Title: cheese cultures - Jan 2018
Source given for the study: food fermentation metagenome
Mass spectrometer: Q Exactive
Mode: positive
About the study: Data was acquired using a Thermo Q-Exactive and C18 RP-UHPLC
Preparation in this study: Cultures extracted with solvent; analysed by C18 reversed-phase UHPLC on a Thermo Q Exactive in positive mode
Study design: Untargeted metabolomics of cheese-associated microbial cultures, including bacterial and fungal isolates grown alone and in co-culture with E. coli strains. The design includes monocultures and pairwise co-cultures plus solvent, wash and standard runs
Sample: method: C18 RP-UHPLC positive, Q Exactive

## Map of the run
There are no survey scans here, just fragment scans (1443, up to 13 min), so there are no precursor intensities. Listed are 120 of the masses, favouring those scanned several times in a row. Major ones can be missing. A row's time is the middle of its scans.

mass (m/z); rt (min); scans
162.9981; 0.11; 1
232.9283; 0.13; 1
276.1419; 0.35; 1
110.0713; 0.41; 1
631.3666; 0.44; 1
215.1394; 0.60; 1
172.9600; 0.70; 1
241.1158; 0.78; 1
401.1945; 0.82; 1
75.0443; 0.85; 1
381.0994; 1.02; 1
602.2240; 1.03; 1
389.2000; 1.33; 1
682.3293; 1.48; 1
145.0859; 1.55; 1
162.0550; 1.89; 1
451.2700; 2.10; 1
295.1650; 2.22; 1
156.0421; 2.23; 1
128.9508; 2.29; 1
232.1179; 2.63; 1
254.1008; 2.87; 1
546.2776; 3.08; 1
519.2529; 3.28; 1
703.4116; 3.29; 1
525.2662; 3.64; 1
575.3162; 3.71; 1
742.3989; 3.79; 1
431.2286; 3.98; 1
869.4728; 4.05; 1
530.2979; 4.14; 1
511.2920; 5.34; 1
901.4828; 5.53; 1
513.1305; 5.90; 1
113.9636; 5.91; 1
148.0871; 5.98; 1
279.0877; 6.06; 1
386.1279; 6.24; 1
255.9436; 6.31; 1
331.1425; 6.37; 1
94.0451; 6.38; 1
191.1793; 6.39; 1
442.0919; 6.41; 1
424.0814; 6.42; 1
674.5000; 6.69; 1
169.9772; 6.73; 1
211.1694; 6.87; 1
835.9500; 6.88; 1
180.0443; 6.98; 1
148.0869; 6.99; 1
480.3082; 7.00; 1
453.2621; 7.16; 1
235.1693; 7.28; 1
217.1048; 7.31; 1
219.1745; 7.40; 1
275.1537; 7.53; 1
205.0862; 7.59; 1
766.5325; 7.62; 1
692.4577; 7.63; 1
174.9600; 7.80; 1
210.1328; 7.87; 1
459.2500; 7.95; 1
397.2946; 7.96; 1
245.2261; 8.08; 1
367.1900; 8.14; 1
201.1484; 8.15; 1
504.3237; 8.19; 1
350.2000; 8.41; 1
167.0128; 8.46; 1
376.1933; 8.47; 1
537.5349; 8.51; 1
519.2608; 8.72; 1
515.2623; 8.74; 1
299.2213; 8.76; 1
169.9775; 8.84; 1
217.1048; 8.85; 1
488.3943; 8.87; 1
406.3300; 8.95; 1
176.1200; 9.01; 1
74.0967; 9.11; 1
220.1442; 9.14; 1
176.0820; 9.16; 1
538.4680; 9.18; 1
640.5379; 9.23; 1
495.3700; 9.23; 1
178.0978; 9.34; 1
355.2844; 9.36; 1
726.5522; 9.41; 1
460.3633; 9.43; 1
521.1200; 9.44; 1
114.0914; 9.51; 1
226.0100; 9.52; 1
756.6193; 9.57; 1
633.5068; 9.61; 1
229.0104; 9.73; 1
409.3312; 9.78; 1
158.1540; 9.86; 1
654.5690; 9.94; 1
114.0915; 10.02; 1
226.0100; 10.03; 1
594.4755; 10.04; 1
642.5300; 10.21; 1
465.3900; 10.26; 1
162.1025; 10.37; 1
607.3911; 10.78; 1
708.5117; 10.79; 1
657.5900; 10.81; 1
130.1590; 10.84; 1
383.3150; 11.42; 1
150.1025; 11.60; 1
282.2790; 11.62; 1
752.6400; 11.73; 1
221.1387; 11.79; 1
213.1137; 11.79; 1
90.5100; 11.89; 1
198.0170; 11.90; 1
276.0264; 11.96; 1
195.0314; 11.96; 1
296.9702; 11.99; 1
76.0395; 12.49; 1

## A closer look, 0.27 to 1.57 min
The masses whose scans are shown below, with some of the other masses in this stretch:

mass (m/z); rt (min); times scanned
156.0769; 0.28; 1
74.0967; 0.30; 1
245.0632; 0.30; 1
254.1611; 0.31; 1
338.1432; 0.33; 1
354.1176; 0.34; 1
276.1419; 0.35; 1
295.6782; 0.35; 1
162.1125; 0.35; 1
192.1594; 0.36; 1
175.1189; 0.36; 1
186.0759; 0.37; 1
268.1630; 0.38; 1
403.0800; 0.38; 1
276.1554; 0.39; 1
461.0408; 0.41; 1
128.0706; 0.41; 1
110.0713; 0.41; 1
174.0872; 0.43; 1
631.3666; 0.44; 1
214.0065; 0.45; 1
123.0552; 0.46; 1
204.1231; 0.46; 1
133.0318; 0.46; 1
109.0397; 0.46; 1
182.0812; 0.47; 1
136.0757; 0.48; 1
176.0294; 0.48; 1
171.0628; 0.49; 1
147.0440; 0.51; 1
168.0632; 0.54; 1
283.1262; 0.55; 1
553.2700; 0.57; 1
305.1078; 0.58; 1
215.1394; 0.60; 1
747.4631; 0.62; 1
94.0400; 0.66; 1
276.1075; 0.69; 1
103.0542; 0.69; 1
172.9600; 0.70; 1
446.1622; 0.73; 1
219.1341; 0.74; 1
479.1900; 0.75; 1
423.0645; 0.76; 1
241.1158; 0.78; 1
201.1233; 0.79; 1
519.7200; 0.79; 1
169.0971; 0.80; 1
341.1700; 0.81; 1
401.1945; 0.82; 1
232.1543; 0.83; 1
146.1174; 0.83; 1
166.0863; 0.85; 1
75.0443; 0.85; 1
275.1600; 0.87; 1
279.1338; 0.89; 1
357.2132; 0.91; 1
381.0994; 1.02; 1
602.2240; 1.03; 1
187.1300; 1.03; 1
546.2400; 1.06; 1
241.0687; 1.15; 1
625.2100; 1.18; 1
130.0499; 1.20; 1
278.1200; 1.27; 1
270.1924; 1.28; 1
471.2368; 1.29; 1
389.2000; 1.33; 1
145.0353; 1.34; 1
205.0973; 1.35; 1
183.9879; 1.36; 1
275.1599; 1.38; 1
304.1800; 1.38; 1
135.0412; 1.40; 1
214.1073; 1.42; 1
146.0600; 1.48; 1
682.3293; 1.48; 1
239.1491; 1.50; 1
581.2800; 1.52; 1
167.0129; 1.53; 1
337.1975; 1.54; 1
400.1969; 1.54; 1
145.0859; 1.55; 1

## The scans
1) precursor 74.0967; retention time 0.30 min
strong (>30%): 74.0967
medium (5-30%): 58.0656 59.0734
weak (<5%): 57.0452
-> The ion is C4H12N+. Class: Organonitrogen compounds.
Assigned peaks:
74.0967 precursor
58.0656 C3H8N+

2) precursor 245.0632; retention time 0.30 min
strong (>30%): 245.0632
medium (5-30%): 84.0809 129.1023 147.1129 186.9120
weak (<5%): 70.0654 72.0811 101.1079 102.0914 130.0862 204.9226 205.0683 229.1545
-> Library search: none. No confident formula. Low-mass fragments fit 70.0654 C4H8N+.

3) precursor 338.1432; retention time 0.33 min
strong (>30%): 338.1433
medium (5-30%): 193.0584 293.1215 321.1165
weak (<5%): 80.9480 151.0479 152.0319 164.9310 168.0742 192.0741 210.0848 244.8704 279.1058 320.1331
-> Likely formula C12H21N5O5 ([M+Na]+, ion C12H21N5NaO5+).
Ranked candidates for C12H21N5O5 [M+Na]+:
N2-Acetyl-glutaminyl-glutamamide, CC(=O)NC(CCC(N)=O)C(=O)NC(CCC(N)=O)C(N)=O: 0.54
something else: 0.46
Assigned peaks:
338.1433 precursor
321.1165 C12H18N4NaO5+
320.1331 C12H19N5NaO4+
293.1215 C11H18N4NaO4+
279.1058 C10H16N4NaO4+
210.0848 C7H13N3NaO3+
193.0584 C7H10N2NaO3+
192.0741 C7H11N3NaO2+
168.0742 C5H11N3NaO2+
152.0319 C5H7NNaO3+
151.0479 C5H8N2NaO2+

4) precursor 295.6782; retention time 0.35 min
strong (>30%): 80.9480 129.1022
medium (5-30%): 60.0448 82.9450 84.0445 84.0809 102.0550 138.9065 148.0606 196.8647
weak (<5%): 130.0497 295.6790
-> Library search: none. No confident formula. Low-mass fragments fit 84.0809 C5H10N+, 84.0445 C4H6NO+, 60.0448 C2H6NO+.

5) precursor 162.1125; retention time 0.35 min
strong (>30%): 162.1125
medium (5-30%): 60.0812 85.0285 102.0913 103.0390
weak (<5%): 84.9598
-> The ion is C7H16NO3+.
Assigned peaks:
162.1125 precursor
103.0390 C4H7O3+
102.0913 C5H12NO+
85.0285 C4H5O2+
60.0812 C3H10N+

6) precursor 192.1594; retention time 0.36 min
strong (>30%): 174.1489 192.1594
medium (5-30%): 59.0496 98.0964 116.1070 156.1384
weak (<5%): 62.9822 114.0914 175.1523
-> [M+H]+ of Triisopropanolamine (C9H21NO3); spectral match. CC(O)CN(CC(C)O)CC(C)O.
Assigned peaks:
192.1594 precursor
174.1489 C9H20NO2+
156.1384 C9H18NO+
116.1070 C6H14NO+
114.0914 C6H12NO+
98.0964 C6H12N+
59.0496 C3H7O+

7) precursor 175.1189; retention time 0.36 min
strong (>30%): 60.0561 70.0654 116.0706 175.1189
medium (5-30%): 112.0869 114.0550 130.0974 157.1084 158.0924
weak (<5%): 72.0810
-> Neutral formula C6H14N4O2 ([M+H]+); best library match Arginine, SMILES N=C(N)NCCCC(N)C(=O)O. Compound class: Carboxylic acids and derivatives.
Assigned peaks:
175.1189 precursor
158.0924 C6H12N3O2+
157.1084 C6H13N4O+
130.0974 C5H12N3O+
116.0706 C5H10NO2+ from *CCCC(N)C(=O)O
112.0869 C5H10N3+
72.0810 C4H10N+
70.0654 C4H8N+

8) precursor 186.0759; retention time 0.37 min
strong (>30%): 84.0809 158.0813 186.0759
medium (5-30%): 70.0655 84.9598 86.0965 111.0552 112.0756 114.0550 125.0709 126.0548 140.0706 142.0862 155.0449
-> The ion is C8H12NO4+.
Ranked candidates for C8H11NO4 [M+H]+:
1-(2-oxopropanoyl)pyrrolidine-2-carboxylic acid, CC(=O)C(=O)N1CCCC1C(=O)O: 0.36
something else: 0.64
Assigned peaks:
186.0759 precursor
158.0813 C7H12NO3+
142.0862 C7H12NO2+
140.0706 C7H10NO2+
126.0548 C6H8NO2+
114.0550 C5H8NO2+
112.0756 C6H10NO+
86.0965 C5H12N+
84.0809 C5H10N+
70.0655 C4H8N+

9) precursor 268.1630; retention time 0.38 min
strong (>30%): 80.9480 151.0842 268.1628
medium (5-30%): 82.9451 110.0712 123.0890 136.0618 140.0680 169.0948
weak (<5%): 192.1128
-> Likely formula C11H23N3O3 ([M+Na]+, ion C11H23N3NaO3+). Class: Carboxylic acids and derivatives. This ion alone may not settle the call.
Assigned peaks:
268.1628 precursor
169.0948 C6H14N2NaO2+
151.0842 C6H12N2NaO+
140.0680 C5H11NNaO2+
123.0890 C5H12N2Na+
110.0712 C5H8N3+

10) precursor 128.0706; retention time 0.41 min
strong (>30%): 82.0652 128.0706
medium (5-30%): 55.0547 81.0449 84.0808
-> The ion is C6H10NO2+.
Ranked candidates:
O=C(O)C1=NCCCC1 as [M+H]+: 0.31
Isoguvacine, O=C(O)C1=CCNCC1 as [M+H]+: 0.07
O=C(O)C1CCC(O)CN1 as [M+H-H2O]+: 0.04
4-Methylene-proline, C=C1CNC(C(=O)O)C1 as [M+H]+: 0.04
something else: 0.54
Assigned peaks:
128.0706 precursor
84.0808 C5H10N+
82.0652 C5H8N+
55.0547 C4H7+

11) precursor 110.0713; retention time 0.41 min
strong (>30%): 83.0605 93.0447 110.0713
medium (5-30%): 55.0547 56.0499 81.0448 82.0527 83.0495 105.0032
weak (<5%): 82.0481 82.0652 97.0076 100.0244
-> The ion is C5H8N3+.
Assigned peaks:
110.0713 precursor
93.0447 C5H5N2+
83.0605 C4H7N2+
81.0448 C4H5N2+
56.0499 C3H6N+
55.0547 C4H7+

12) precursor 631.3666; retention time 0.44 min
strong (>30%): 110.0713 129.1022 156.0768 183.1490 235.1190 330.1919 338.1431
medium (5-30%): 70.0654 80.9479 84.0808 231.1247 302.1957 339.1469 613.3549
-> Likely formula C29H46N10O6 ([M+H]+, ion C29H47N10O6+). Class: Polypeptides.
Ranked candidates for C29H46N10O6 [M+H]+:
CC(C)CC(NC(=O)C1CCCN1C(=O)C(N)Cc1cnc[nH]1)C(=O)NC(CCCCN)C(=O)NC(Cc1cnc[nH]1)C(=O)O (in silico): 0.07
CCC(C)C(NC(=O)C1CCCN1C(=O)C(N)Cc1cnc[nH]1)C(=O)NC(CCCCN)C(=O)NC(Cc1cnc[nH]1)C(=O)O (in silico): 0.03
something else: 0.90
Assigned peaks:
613.3549 C29H45N10O5+
338.1431 C12H18N8O4+•
302.1957 C15H28NO5+
235.1190 C11H15N4O2+
231.1247 C12H15N4O+
183.1490 C10H19N2O+
156.0768 C6H10N3O2+
129.1022 C6H13N2O+
110.0713 C5H8N3+
84.0808 C5H10N+
70.0654 C4H8N+

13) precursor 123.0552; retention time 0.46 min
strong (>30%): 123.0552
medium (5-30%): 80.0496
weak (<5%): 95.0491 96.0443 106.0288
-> [M+H]+ of C6H6N2O: Nicotinamide, NC(=O)c1cccnc1. Class: Pyridines and derivatives.
Ranked candidates for C6H6N2O [M+H]+:
Nicotinamide, NC(=O)c1cccnc1: 0.93
something else: 0.07
Assigned peaks:
123.0552 precursor
106.0288 C6H4NO+
96.0443 C5H6NO+
80.0496 C5H6N+

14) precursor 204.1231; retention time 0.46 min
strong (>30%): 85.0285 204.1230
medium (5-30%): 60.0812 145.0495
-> The ion is C9H18NO4+. Class: Carboxylic acids and derivatives.
Assigned peaks:
204.1230 precursor
145.0495 C6H9O4+
85.0285 C4H5O2+
60.0812 C3H10N+

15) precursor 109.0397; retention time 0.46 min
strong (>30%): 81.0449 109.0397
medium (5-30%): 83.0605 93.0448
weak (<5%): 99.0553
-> The ion is C5H5N2O+. This ion alone may not settle the call.
Assigned peaks:
109.0397 precursor
81.0449 C4H5N2+

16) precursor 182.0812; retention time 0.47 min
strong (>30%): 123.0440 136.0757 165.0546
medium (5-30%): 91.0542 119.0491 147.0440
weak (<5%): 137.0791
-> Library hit: Tyrosine; C9H11NO3; [M+H]+; NC(Cc1ccc(O)cc1)C(=O)O. Regioisomers cannot be ruled out by MS2. Belongs to Organic acids and derivatives > Carboxylic acids and derivatives.
Assigned peaks:
165.0546 C9H9O3+
147.0440 C9H7O2+
136.0757 C8H10NO+
123.0440 C7H7O2+
119.0491 C8H7O+
91.0542 C7H7+

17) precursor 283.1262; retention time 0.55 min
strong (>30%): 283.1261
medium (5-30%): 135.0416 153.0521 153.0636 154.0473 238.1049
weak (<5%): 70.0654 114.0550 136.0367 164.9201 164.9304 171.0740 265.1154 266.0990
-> [M+Na]+ of C11H20N2O5, probably CC(=CC(=O)N(O)CCCC(N)C(=O)O)CCO. Class: Carboxylic acids and derivatives.
Ranked candidates for C11H20N2O5 [M+Na]+:
CC(=CC(=O)N(O)CCCC(N)C(=O)O)CCO: 0.71
something else: 0.29
Assigned peaks:
283.1261 precursor
266.0990 C11H17NNaO5+
265.1154 C11H18N2NaO4+
238.1049 C10H17NNaO4+
171.0740 C5H12N2NaO3+
154.0473 C5H9NNaO3+
153.0636 C5H10N2NaO2+
153.0521 C6H10NaO3+
136.0367 C5H7NNaO2+
135.0416 C6H8NaO2+
114.0550 C5H8NO2+
70.0654 C4H8N+

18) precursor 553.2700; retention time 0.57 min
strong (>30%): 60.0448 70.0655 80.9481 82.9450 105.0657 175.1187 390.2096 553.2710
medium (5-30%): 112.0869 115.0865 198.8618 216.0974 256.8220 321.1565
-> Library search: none. No confident formula. Low-mass fragments fit 115.0865 C5H11N2O+, 112.0869 C5H10N3+, 105.0657 C3H9N2O2+, 70.0655 C4H8N+, 60.0448 C2H6NO+.

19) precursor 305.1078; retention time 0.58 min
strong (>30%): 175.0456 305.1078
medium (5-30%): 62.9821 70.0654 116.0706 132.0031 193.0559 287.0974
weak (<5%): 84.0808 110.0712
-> Comes out with scan 17, and together they fit one molecule, C11H20N2O5, as [M+Na]+ there and [M+2Na-H]+ here. From this scan alone: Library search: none. Formula candidates: C12H22N2O3PS+ 0.32; C14H17N4O2S+ 0.17. Low-mass fragments fit 116.0706 C5H10NO2+, 70.0654 C4H8N+.

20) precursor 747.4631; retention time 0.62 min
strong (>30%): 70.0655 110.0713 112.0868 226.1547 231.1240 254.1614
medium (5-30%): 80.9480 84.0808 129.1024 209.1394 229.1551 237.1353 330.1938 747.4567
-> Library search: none. No confident formula. Low-mass fragments fit 129.1024 C6H13N2O+, 112.0868 C5H10N3+, 110.0713 C5H8N3+, 84.0808 C5H10N+, 70.0655 C4H8N+.

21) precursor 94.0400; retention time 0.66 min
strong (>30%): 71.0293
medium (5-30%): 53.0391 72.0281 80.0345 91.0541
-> Best ion formula, uncertain: C4H4N3+. May be an in-source fragment. Much of the strong signal is not assigned to this ion.

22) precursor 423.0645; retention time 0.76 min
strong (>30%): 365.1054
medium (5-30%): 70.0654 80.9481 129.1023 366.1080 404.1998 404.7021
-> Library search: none. No confident formula. Low-mass fragments fit 129.1023 C6H13N2O+, 70.0654 C4H8N+.

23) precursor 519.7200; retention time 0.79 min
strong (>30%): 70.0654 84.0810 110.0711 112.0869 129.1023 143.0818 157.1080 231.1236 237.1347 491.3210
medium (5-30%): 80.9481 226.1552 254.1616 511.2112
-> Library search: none. No confident formula. Low-mass fragments fit 157.1080 C6H13N4O+, 143.0818 C6H11N2O2+, 129.1023 C6H13N2O+, 112.0869 C5H10N3+, 110.0711 C5H8N3+, 84.0810 C5H10N+, 70.0654 C4H8N+.

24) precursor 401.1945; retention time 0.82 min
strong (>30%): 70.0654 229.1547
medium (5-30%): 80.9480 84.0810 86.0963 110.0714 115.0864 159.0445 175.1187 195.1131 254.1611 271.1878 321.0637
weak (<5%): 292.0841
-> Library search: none. No confident formula. Low-mass fragments fit 115.0864 C5H11N2O+, 110.0714 C5H8N3+, 86.0963 C5H12N+, 84.0810 C5H10N+, 70.0654 C4H8N+.

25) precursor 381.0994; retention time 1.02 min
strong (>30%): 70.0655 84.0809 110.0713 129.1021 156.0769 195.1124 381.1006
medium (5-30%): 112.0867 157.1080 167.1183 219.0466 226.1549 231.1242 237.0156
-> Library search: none. No confident formula. Precursor loses C6H10O5 to 219.0466. Low-mass fragments fit 167.1183 C9H15N2O+, 157.1080 C6H13N4O+, 156.0769 C6H10N3O2+, 129.1021 C6H13N2O+, 112.0867 C5H10N3+, 110.0713 C5H8N3+, 84.0809 C5H10N+, 70.0655 C4H8N+.

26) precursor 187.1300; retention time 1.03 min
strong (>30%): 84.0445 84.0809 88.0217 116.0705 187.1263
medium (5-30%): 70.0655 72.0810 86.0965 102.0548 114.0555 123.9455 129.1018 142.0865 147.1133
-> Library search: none. No confident formula. Low-mass fragments fit 142.0865 C7H12NO2+, 116.0705 C5H10NO2+.

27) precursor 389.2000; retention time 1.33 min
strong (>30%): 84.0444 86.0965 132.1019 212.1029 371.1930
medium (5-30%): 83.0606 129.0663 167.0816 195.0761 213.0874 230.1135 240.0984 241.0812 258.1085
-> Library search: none. Formula candidates: C14H30N4NaO7+ 0.12. Low-mass fragments fit 167.0816 C8H11N2O2+, 132.1019 C6H14NO2+, 129.0663 C5H9N2O2+, 86.0965 C5H12N+, 84.0444 C4H6NO+, 83.0606 C4H7N2+.

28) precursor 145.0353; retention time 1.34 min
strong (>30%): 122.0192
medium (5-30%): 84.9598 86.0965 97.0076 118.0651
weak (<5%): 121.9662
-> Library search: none. No confident formula.

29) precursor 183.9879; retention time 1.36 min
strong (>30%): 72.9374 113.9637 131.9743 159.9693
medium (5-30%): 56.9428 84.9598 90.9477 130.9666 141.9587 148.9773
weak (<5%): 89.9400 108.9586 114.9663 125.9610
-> Reads as inorganic or metal-containing ion.

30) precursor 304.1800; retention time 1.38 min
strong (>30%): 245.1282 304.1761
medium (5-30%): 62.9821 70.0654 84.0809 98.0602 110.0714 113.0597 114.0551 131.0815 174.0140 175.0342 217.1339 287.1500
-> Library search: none. No confident formula. Low-mass fragments fit 131.0815 C5H11N2O2+, 114.0551 C5H8NO2+, 113.0597 C6H9O2+, 110.0714 C5H8N3+, 98.0602 C5H8NO+, 84.0809 C5H10N+, 70.0654 C4H8N+.

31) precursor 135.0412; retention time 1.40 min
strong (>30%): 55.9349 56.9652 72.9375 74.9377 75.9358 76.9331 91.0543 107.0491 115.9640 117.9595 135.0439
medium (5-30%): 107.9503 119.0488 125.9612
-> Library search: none. No confident formula.

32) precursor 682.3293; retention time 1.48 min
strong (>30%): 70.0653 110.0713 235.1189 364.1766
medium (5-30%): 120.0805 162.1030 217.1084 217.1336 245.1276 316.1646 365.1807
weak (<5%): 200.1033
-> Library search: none. No confident formula. Low-mass fragments fit 120.0805 C8H10N+, 110.0713 C5H8N3+, 70.0653 C4H8N+.

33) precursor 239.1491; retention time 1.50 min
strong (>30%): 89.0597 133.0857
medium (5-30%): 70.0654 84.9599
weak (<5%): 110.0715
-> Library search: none. No confident formula. Low-mass fragments fit 133.0857 C6H13O3+, 89.0597 C4H9O2+, 70.0654 C4H8N+.

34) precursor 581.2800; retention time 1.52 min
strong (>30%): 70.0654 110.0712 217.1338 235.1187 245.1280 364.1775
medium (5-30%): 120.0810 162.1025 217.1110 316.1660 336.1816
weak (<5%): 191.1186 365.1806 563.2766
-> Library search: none. No confident formula. Low-mass fragments fit 162.1025 C9H12N3+, 120.0810 C8H10N+, 110.0712 C5H8N3+, 70.0654 C4H8N+.

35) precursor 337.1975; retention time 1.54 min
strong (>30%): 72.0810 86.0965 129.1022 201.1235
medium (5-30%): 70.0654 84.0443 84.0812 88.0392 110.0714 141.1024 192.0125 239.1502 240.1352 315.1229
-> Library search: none. No confident formula. Low-mass fragments fit 141.1024 C7H13N2O+, 129.1022 C6H13N2O+, 110.0714 C5H8N3+, 88.0392 C3H6NO2+, 86.0965 C5H12N+, 84.0812 C5H10N+, 84.0443 C4H6NO+, 72.0810 C4H10N+, 70.0654 C4H8N+.

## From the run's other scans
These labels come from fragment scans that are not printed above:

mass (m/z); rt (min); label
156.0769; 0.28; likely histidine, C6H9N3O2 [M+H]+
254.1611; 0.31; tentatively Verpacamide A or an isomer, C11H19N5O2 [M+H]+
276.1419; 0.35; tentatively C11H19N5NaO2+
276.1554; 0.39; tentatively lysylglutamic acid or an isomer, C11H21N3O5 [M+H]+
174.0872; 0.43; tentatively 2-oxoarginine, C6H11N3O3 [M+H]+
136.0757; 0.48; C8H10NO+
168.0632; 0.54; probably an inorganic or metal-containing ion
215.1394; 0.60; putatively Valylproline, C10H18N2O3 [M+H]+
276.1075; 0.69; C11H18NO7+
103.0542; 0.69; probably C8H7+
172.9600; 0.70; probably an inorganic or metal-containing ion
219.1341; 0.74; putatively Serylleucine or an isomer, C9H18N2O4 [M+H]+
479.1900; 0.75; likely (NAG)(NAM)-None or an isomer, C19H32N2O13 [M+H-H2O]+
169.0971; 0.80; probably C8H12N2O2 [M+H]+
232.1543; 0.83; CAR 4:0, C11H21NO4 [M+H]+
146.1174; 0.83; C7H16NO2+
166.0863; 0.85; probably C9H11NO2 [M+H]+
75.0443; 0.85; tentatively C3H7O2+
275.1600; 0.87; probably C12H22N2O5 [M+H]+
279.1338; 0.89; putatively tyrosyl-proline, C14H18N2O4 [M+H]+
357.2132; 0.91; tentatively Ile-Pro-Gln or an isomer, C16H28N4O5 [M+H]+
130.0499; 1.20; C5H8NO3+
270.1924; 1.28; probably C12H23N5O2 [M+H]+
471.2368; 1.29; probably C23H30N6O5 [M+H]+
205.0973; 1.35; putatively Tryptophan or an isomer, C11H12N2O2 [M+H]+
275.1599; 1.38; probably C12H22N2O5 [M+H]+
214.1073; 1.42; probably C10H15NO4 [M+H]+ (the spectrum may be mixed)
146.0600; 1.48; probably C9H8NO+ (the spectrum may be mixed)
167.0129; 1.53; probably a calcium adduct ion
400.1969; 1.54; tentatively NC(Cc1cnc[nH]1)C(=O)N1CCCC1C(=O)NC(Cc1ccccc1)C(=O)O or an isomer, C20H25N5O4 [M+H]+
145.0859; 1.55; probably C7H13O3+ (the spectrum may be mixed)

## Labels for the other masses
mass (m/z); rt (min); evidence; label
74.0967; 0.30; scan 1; C4H12N+
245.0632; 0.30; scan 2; unlabelled
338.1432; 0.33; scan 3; probably C12H21N5O5 [M+Na]+
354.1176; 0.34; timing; probably [M+K]+ of the molecule that gives 338.1432 (C12H21N5O5)
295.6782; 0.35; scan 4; unlabelled
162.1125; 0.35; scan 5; C7H16NO3+
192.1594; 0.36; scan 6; putatively Triisopropanolamine, C9H21NO3 [M+H]+, usually a lab contaminant
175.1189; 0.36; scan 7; putatively Arginine, C6H14N4O2 [M+H]+
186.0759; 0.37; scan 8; C8H12NO4+
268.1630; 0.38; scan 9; probably C11H23N3O3 [M+Na]+
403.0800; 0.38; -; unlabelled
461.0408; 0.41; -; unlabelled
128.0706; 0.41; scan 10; C6H10NO2+
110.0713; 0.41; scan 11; C5H8N3+
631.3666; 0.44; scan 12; probably C29H46N10O6 [M+H]+
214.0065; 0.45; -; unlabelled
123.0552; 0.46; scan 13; Nicotinamide, C6H6N2O [M+H]+
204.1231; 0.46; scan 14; C9H18NO4+
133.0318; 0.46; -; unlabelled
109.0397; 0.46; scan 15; probably C5H5N2O+
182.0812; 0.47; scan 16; putatively Tyrosine, C9H11NO3 [M+H]+
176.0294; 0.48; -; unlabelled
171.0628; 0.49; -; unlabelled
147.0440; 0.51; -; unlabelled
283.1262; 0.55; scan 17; likely CC(=CC(=O)N(O)CCCC(N)C(=O)O)CCO, C11H20N2O5 [M+Na]+
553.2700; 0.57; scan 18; unlabelled
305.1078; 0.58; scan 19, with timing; probably [M+2Na-H]+ of the molecule that gives 283.1262 (likely CC(=CC(=O)N(O)CCCC(N)C(=O)O)CCO)
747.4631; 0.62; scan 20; unlabelled
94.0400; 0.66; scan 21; tentatively C4H4N3+ (the spectrum may be mixed)
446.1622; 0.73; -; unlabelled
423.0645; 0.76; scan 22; unlabelled
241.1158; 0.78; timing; probably [M+Na]+ of the molecule that gives 219.1341 (putatively Serylleucine or an isomer)
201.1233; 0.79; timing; probably [M+H-H2O]+ of the molecule that gives 219.1341 (putatively Serylleucine or an isomer)
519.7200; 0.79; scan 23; unlabelled
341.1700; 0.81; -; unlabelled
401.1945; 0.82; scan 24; unlabelled
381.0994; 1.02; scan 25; unlabelled
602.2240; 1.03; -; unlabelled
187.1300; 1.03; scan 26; unlabelled
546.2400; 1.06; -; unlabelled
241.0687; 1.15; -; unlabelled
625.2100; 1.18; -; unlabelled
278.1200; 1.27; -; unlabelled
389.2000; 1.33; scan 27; unlabelled
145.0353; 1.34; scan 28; unlabelled
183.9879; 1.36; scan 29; probably an inorganic or metal-containing ion
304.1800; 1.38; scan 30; unlabelled
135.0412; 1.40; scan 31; unlabelled
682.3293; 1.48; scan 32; unlabelled
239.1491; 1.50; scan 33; unlabelled
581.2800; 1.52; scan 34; unlabelled
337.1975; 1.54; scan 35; unlabelled

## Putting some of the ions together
- At 0.33 min, 2 masses probably come from one molecule, C12H21N5O5: 338.1432 [M+Na]+ and 354.1176 [M+K]+.
- At 0.55 min, 2 masses probably come from one molecule, likely CC(=CC(=O)N(O)CCCC(N)C(=O)O)CCO (C11H20N2O5): 283.1262 [M+Na]+ and 305.1078 [M+2Na-H]+.
- At 0.74 min, 3 masses probably come from one molecule, putatively Serylleucine or an isomer (C9H18N2O4): 219.1341 [M+H]+, 241.1158 [M+Na]+ and 201.1233 [M+H-H2O]+.